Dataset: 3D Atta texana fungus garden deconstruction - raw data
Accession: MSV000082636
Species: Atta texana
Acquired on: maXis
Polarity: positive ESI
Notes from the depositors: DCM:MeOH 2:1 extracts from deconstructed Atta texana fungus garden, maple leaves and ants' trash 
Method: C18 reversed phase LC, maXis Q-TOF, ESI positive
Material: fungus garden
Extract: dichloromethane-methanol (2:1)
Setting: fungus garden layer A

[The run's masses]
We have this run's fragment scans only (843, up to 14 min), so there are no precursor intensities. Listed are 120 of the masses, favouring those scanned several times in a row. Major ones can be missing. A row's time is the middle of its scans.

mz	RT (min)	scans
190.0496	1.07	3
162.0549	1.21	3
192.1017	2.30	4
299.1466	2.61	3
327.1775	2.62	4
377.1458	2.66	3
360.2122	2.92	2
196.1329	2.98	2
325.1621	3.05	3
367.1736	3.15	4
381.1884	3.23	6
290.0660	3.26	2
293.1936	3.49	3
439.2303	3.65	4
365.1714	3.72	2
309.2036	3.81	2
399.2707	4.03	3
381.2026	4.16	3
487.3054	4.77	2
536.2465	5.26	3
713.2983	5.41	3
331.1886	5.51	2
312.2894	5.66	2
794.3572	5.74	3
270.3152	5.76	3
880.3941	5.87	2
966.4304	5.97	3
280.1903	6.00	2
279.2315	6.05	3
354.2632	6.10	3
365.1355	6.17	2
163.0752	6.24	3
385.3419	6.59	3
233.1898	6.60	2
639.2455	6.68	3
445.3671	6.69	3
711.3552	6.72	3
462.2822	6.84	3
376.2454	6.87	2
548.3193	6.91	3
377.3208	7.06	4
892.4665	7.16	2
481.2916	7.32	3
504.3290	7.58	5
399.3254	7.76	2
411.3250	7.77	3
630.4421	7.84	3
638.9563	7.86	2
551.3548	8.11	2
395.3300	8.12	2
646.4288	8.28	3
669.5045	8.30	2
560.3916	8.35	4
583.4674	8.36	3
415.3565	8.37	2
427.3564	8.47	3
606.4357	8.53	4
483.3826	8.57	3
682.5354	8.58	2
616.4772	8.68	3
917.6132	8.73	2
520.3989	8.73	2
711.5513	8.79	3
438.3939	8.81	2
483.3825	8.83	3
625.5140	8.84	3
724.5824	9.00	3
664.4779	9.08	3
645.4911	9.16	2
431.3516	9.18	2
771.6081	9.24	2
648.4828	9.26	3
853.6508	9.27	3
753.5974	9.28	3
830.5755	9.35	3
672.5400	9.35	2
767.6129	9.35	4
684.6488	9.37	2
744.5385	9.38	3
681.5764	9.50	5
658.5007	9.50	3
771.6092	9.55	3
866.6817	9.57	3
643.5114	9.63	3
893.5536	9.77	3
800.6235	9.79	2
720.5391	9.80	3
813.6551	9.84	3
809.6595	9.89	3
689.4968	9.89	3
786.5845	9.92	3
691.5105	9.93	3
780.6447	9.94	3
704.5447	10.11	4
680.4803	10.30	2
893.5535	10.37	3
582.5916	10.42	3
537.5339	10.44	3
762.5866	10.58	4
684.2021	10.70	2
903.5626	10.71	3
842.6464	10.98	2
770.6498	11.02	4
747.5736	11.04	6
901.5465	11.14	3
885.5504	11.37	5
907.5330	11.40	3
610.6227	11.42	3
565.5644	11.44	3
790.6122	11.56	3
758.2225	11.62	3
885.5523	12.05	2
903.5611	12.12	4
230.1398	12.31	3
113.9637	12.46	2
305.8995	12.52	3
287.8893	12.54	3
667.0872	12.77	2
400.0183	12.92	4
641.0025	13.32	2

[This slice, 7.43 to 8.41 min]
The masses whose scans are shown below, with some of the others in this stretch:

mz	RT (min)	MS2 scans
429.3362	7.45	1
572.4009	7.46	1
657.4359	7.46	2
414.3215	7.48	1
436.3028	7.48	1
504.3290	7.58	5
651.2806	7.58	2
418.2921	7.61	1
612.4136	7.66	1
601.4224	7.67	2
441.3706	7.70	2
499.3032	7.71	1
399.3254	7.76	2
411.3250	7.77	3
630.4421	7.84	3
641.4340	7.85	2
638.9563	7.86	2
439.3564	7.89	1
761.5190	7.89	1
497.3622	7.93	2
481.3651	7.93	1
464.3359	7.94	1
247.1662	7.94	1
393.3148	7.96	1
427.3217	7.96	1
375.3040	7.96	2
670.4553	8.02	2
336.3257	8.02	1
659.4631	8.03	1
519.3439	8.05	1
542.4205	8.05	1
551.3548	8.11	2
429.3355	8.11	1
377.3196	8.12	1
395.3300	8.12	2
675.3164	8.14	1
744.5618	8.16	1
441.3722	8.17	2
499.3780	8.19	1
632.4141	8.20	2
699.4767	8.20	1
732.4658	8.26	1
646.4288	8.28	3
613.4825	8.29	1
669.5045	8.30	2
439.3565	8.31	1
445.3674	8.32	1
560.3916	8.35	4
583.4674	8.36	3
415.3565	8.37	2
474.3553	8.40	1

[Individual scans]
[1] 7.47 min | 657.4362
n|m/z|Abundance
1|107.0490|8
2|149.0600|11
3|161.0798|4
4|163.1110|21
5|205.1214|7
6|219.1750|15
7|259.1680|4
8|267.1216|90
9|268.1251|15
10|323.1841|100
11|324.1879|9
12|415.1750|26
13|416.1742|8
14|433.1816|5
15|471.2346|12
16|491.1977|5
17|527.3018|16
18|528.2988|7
Fragment formulas: 415.1750 C23H27O7+, 323.1841 C18H27O5+, 267.1216 C14H19O5+, 163.1110 C11H15O+. Tentatively CC(C)(C)c1cc(CCC(=O)OCC(CO)(CO)COC(=O)CCc2cc(C(C)(C)C)c(O)c(C(C)(C)C)c2)cc(C(C)(C)C)c1O (C39H60O8, [M+H]+).
Chance of each structure for C39H60O8 [M+H]+:
  CC(C)(C)c1cc(CCC(=O)OCC(CO)(CO)COC(=O)CCc2cc(C(C)(C)C)c(O)c(C(C)(C)C)c2)cc(C(C)(C)C)c1O 64%
  CC(C)(C)c1cc(CCC(=O)OCC(C)(COC(=O)CCc2cc(C(C)(C)C)c(O)c(C(C)(C)C)c2)C(O)O)cc(C(C)(C)C)c1O 7%
  none of these 29%

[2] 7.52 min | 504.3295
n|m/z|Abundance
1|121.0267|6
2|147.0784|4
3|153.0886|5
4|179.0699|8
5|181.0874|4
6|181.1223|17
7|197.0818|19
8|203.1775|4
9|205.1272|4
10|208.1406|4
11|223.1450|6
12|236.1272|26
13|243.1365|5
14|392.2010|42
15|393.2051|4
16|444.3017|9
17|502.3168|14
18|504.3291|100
Tentative composition C27H47NNaO6+. A better scan would help confirm this.

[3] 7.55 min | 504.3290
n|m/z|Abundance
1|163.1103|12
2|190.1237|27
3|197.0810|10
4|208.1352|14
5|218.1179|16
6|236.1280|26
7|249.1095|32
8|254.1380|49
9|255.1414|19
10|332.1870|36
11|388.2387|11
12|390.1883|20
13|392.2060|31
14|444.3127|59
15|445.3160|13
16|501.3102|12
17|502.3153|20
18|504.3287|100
Peaks explained: 444.3127 C27H42NO4+, 254.1380 C13H20NO4+. Tentative composition C27H47NNaO6+.

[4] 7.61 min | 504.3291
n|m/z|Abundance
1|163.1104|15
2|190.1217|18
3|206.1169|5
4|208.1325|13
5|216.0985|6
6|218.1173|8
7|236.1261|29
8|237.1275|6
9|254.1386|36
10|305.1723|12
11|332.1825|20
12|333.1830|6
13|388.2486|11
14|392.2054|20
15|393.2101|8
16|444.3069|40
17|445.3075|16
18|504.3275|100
Fragments: 444.3069 C25H43NNaO4+, 332.1825 C17H27NNaO4+, 254.1386 C13H20NO4+, 236.1261 C11H19NNaO3+. Tentative composition C27H47NNaO6+.

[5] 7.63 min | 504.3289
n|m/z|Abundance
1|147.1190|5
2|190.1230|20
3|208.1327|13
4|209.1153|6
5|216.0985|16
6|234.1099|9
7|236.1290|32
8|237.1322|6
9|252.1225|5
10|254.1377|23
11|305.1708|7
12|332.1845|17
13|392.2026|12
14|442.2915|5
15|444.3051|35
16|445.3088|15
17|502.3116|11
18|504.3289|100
Fragment formulas: 254.1377 C13H20NO4+, 236.1290 C13H18NO3+. Tentative composition C27H47NNaO6+.

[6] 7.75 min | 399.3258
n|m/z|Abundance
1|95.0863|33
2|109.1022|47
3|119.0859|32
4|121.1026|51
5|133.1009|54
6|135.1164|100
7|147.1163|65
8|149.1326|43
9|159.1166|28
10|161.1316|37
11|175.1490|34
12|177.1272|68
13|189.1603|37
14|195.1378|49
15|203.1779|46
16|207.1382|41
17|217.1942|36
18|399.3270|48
Assigned ions: 195.1378 C12H19O2+, 177.1272 C12H17O+, 149.1326 C11H17+, 147.1163 C11H15+, 135.1164 C10H15+, 133.1009 C10H13+. Tentative composition C27H43O2+.

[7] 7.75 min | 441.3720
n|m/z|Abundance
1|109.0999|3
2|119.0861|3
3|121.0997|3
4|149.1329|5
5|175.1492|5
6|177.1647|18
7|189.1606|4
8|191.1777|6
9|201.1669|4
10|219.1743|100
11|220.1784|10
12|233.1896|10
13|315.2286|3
Ion C30H49O2+, likely [M+H]+ of C30H48O2; structure open. Likely class: Prenol lipids. A better scan would help confirm this.
Chance of each structure for C30H48O2 [M+H]+:
  Soyaspongenol C, CC1(C)C=CC2(C)CCC3(C)C(=CCC4C5(C)CCC(O)C(C)(CO)C5CCC43C)C2C1 18%
  CC1(C)CCC2(C)CCC3(C)C(=CC=C4C5(C)CC(O)C(O)C(C)(C)C5CCC43C)C2C1 5%
  none of these 77%

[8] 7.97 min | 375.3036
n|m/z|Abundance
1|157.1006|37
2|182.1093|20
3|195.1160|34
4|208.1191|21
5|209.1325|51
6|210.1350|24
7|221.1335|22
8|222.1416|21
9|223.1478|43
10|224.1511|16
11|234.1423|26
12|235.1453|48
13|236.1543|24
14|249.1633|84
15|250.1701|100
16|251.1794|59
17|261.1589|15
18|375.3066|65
Tentative composition C28H39+. This ion alone may not settle the call.

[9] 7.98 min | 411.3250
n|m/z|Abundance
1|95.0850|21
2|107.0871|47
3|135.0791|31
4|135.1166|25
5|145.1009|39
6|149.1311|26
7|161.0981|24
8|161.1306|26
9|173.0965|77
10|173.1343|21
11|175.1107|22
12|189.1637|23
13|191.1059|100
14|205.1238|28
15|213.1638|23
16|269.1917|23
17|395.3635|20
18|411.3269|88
Ion formula C28H43O2+; adduct and structure open. A better scan would help confirm this.

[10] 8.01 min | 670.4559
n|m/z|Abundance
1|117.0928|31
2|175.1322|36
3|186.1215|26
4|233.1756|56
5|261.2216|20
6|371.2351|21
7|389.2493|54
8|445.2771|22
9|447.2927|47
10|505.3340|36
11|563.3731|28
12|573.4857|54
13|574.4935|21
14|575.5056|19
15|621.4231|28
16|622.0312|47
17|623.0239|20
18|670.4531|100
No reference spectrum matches. Formula: undetermined.

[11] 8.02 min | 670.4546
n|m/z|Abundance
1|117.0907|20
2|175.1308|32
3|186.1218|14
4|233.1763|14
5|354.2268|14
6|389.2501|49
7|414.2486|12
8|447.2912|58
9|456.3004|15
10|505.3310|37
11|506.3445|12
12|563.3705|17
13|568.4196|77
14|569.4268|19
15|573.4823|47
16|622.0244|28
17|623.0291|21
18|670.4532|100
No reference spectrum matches. Formula: undetermined. By mass alone: 117.0907 C6H13O2+.

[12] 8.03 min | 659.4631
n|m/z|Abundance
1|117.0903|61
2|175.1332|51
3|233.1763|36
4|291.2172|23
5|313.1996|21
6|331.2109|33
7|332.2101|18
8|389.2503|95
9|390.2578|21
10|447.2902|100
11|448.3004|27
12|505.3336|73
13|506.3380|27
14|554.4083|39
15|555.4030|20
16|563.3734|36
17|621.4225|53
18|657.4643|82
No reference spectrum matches. Formula: undetermined.

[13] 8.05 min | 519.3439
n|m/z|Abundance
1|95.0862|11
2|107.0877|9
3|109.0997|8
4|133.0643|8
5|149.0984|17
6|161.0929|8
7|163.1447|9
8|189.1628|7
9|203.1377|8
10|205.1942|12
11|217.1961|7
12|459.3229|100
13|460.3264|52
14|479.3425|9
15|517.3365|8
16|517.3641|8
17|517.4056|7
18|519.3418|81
Fragment formulas: 459.3229 C30H44NaO2+, 205.1942 C15H25+, 161.0929 C9H14NaO+, 95.0862 C7H11+. Tentative composition C32H48NaO4+.

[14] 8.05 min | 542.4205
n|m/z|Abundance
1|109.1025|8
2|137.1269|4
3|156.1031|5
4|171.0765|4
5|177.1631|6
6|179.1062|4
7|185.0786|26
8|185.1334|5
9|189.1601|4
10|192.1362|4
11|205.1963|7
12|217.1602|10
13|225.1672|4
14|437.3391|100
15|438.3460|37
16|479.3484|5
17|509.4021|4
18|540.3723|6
Fragments: 185.1334 C14H17+, 179.1062 C11H15O2+, 177.1631 C13H21+. Tentative composition C34H56NO4+.

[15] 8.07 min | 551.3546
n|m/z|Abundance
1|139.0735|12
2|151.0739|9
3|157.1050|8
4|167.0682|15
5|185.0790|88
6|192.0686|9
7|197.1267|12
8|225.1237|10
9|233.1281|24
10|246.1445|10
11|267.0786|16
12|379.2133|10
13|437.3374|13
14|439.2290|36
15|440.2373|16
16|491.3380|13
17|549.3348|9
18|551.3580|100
Ion C29H52NaO8+, likely [M+Na]+ of C29H52O8; structure open. A better scan would help confirm this.

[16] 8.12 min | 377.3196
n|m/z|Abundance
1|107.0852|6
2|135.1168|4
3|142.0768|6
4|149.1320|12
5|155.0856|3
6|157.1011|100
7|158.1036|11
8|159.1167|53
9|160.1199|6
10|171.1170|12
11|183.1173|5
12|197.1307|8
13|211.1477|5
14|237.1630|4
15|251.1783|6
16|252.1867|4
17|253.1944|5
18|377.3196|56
Assigned product ions: 159.1167 C12H15+, 157.1011 C12H13+, 149.1320 C11H17+. Tentative composition C28H41+.

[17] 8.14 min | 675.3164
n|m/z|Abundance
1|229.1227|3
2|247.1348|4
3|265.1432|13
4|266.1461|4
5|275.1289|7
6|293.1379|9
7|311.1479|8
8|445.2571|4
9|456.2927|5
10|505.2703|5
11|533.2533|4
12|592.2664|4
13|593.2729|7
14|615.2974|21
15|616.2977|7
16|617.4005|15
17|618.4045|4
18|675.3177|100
Tentative composition C40H43N4O6+. A better scan would help confirm this.

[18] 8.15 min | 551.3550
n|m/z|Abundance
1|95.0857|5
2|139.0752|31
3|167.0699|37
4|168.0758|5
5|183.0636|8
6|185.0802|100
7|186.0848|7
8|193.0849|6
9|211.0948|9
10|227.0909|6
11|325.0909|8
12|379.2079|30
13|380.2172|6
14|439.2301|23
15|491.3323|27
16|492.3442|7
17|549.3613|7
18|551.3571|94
Fragment formulas: 491.3323 C27H48NaO6+, 439.2301 C21H36NaO8+, 379.2079 C19H32NaO6+, 185.0802 C9H13O4+, 167.0699 C9H11O3+, 139.0752 C8H11O2+. Ion C29H52NaO8+, likely [M+Na]+ of C29H52O8; structure open.

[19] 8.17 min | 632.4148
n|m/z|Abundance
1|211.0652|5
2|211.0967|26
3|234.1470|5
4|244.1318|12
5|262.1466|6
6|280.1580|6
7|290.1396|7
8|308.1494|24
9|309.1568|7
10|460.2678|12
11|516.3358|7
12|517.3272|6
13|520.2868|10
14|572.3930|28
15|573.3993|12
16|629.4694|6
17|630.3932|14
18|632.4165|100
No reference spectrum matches. Formula: undetermined. Neutral losses: C2H4O2 to 572.3930.

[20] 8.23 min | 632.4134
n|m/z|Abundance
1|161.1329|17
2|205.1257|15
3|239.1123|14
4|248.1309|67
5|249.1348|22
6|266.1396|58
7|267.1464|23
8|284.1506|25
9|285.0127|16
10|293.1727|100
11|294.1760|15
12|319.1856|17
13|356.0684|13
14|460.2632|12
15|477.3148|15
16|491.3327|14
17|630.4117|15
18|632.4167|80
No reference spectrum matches. Formula: undetermined. By mass alone: 161.1329 C12H17+.

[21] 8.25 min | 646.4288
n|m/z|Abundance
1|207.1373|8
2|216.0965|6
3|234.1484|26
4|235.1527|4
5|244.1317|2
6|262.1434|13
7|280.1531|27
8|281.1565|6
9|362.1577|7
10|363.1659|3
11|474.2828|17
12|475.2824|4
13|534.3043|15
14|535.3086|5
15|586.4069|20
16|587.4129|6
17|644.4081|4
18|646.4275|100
Tentative composition C35H61NNaO8+. A better scan would help confirm this.

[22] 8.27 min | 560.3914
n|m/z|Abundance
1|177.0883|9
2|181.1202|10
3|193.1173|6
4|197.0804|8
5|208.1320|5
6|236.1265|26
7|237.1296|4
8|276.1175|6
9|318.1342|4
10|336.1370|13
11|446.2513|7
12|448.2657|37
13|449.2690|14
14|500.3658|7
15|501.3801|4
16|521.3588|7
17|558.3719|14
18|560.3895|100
Ion C31H55NNaO6+, likely [M+Na]+ of C31H55NO6; structure open. A better scan would help confirm this.

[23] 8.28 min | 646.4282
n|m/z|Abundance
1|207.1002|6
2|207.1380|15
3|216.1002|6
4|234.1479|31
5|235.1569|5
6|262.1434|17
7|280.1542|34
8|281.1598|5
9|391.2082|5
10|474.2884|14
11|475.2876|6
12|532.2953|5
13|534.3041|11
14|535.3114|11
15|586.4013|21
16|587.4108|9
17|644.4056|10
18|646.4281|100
Tentative composition C35H61NNaO8+. A better scan would help confirm this.

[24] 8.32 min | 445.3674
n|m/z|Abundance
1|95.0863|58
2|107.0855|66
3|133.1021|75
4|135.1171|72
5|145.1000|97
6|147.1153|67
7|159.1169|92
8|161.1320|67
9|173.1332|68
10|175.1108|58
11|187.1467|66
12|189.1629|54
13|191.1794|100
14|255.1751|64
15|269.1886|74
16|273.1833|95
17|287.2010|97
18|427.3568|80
Ion formula C29H49O3+; adduct and structure open. A better scan would help confirm this.

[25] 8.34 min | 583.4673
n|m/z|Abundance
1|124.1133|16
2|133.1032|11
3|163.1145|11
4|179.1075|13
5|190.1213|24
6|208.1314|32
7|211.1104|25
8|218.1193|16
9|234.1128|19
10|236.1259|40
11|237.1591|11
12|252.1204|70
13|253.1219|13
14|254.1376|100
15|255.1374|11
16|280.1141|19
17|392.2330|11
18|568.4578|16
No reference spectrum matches. Formula: undetermined.

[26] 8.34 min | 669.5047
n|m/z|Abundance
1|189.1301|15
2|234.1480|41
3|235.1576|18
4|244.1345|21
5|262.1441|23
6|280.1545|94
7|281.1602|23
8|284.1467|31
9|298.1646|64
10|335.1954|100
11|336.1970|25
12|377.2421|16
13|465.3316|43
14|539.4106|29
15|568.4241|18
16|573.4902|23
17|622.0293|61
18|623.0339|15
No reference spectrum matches. Formula candidates: C37H69N2O8+, score 0.20.

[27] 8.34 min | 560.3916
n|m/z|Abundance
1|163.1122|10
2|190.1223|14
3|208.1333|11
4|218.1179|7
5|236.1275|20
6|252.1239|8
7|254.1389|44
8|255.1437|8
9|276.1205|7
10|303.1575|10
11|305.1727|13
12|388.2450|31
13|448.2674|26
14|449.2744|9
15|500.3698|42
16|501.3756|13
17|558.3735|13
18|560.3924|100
Fragment formulas: 500.3698 C29H51NNaO4+, 254.1389 C13H20NO4+. Ion C31H55NNaO6+, likely [M+Na]+ of C31H55NO6; structure open.

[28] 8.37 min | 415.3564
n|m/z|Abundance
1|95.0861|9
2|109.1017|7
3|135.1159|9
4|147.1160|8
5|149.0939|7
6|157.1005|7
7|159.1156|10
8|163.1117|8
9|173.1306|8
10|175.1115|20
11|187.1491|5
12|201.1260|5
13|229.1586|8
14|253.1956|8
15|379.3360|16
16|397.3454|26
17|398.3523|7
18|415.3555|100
Peaks explained: 397.3454 C28H45O+, 379.3360 C28H43+, 175.1115 C12H15O+, 135.1159 C10H15+. Ion C28H47O2+, likely [M+H]+ of C28H46O2; structure open.
Chance of each structure for C28H46O2 [M+H]+:
  CC(C)C(C)CCC(C)C1CCC2C3C(C=O)=C4CC(O)CCC4(C)C3CCC12C 17%
  7-Ketocampesterol, CC(C)C(C)CCC(C)C1CCC2C3C(=O)C=C4CC(O)CCC4(C)C3CCC12C 12%
  CCC(CCCC1CCC2C3C(=O)C=C4CC(O)CCC4(C)C3CCC12C)C(C)C 3%
  none of these 68%

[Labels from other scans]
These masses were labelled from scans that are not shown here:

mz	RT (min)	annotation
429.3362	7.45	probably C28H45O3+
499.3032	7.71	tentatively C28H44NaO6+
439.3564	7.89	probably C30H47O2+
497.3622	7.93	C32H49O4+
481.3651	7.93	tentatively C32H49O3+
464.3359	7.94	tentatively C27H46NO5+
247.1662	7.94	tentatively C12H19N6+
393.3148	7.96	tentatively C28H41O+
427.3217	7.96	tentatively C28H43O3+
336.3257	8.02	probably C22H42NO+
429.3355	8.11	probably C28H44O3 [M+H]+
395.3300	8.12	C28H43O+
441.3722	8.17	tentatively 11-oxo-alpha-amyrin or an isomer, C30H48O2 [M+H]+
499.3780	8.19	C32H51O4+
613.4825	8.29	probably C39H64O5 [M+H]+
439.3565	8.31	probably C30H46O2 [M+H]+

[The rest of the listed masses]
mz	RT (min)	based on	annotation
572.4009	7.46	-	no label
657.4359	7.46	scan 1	tentatively CC(C)(C)c1cc(CCC(=O)OCC(CO)(CO)COC(=O)CCc2cc(C(C)(C)C)c(O)c(C(C)(C)C)c2)cc(C(C)(C)C)c1O, C39H60O8 [M+H]+, usually a lab contaminant
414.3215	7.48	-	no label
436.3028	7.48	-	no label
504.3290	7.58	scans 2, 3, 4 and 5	tentatively C27H47NNaO6+
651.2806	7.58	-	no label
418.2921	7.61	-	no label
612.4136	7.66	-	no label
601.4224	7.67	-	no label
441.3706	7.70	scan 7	probably C30H48O2 [M+H]+
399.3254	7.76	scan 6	tentatively C27H43O2+
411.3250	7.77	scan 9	probably C28H43O2+
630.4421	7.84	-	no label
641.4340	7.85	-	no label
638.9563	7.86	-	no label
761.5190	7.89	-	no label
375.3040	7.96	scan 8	tentatively C28H39+
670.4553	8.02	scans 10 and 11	no label
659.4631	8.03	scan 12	no label
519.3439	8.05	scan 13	tentatively C32H48NaO4+
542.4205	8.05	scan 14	tentatively C34H56NO4+
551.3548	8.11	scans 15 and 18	probably C29H52O8 [M+Na]+
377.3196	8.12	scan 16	tentatively C28H41+
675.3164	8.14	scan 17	tentatively C40H43N4O6+
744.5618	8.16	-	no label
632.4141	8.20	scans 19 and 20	no label
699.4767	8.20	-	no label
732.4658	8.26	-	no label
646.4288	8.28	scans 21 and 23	tentatively C35H61NNaO8+
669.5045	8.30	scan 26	no label
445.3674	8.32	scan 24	probably C29H49O3+
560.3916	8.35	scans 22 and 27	probably C31H55NO6 [M+Na]+
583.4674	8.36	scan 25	no label
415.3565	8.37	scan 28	probably C28H46O2 [M+H]+
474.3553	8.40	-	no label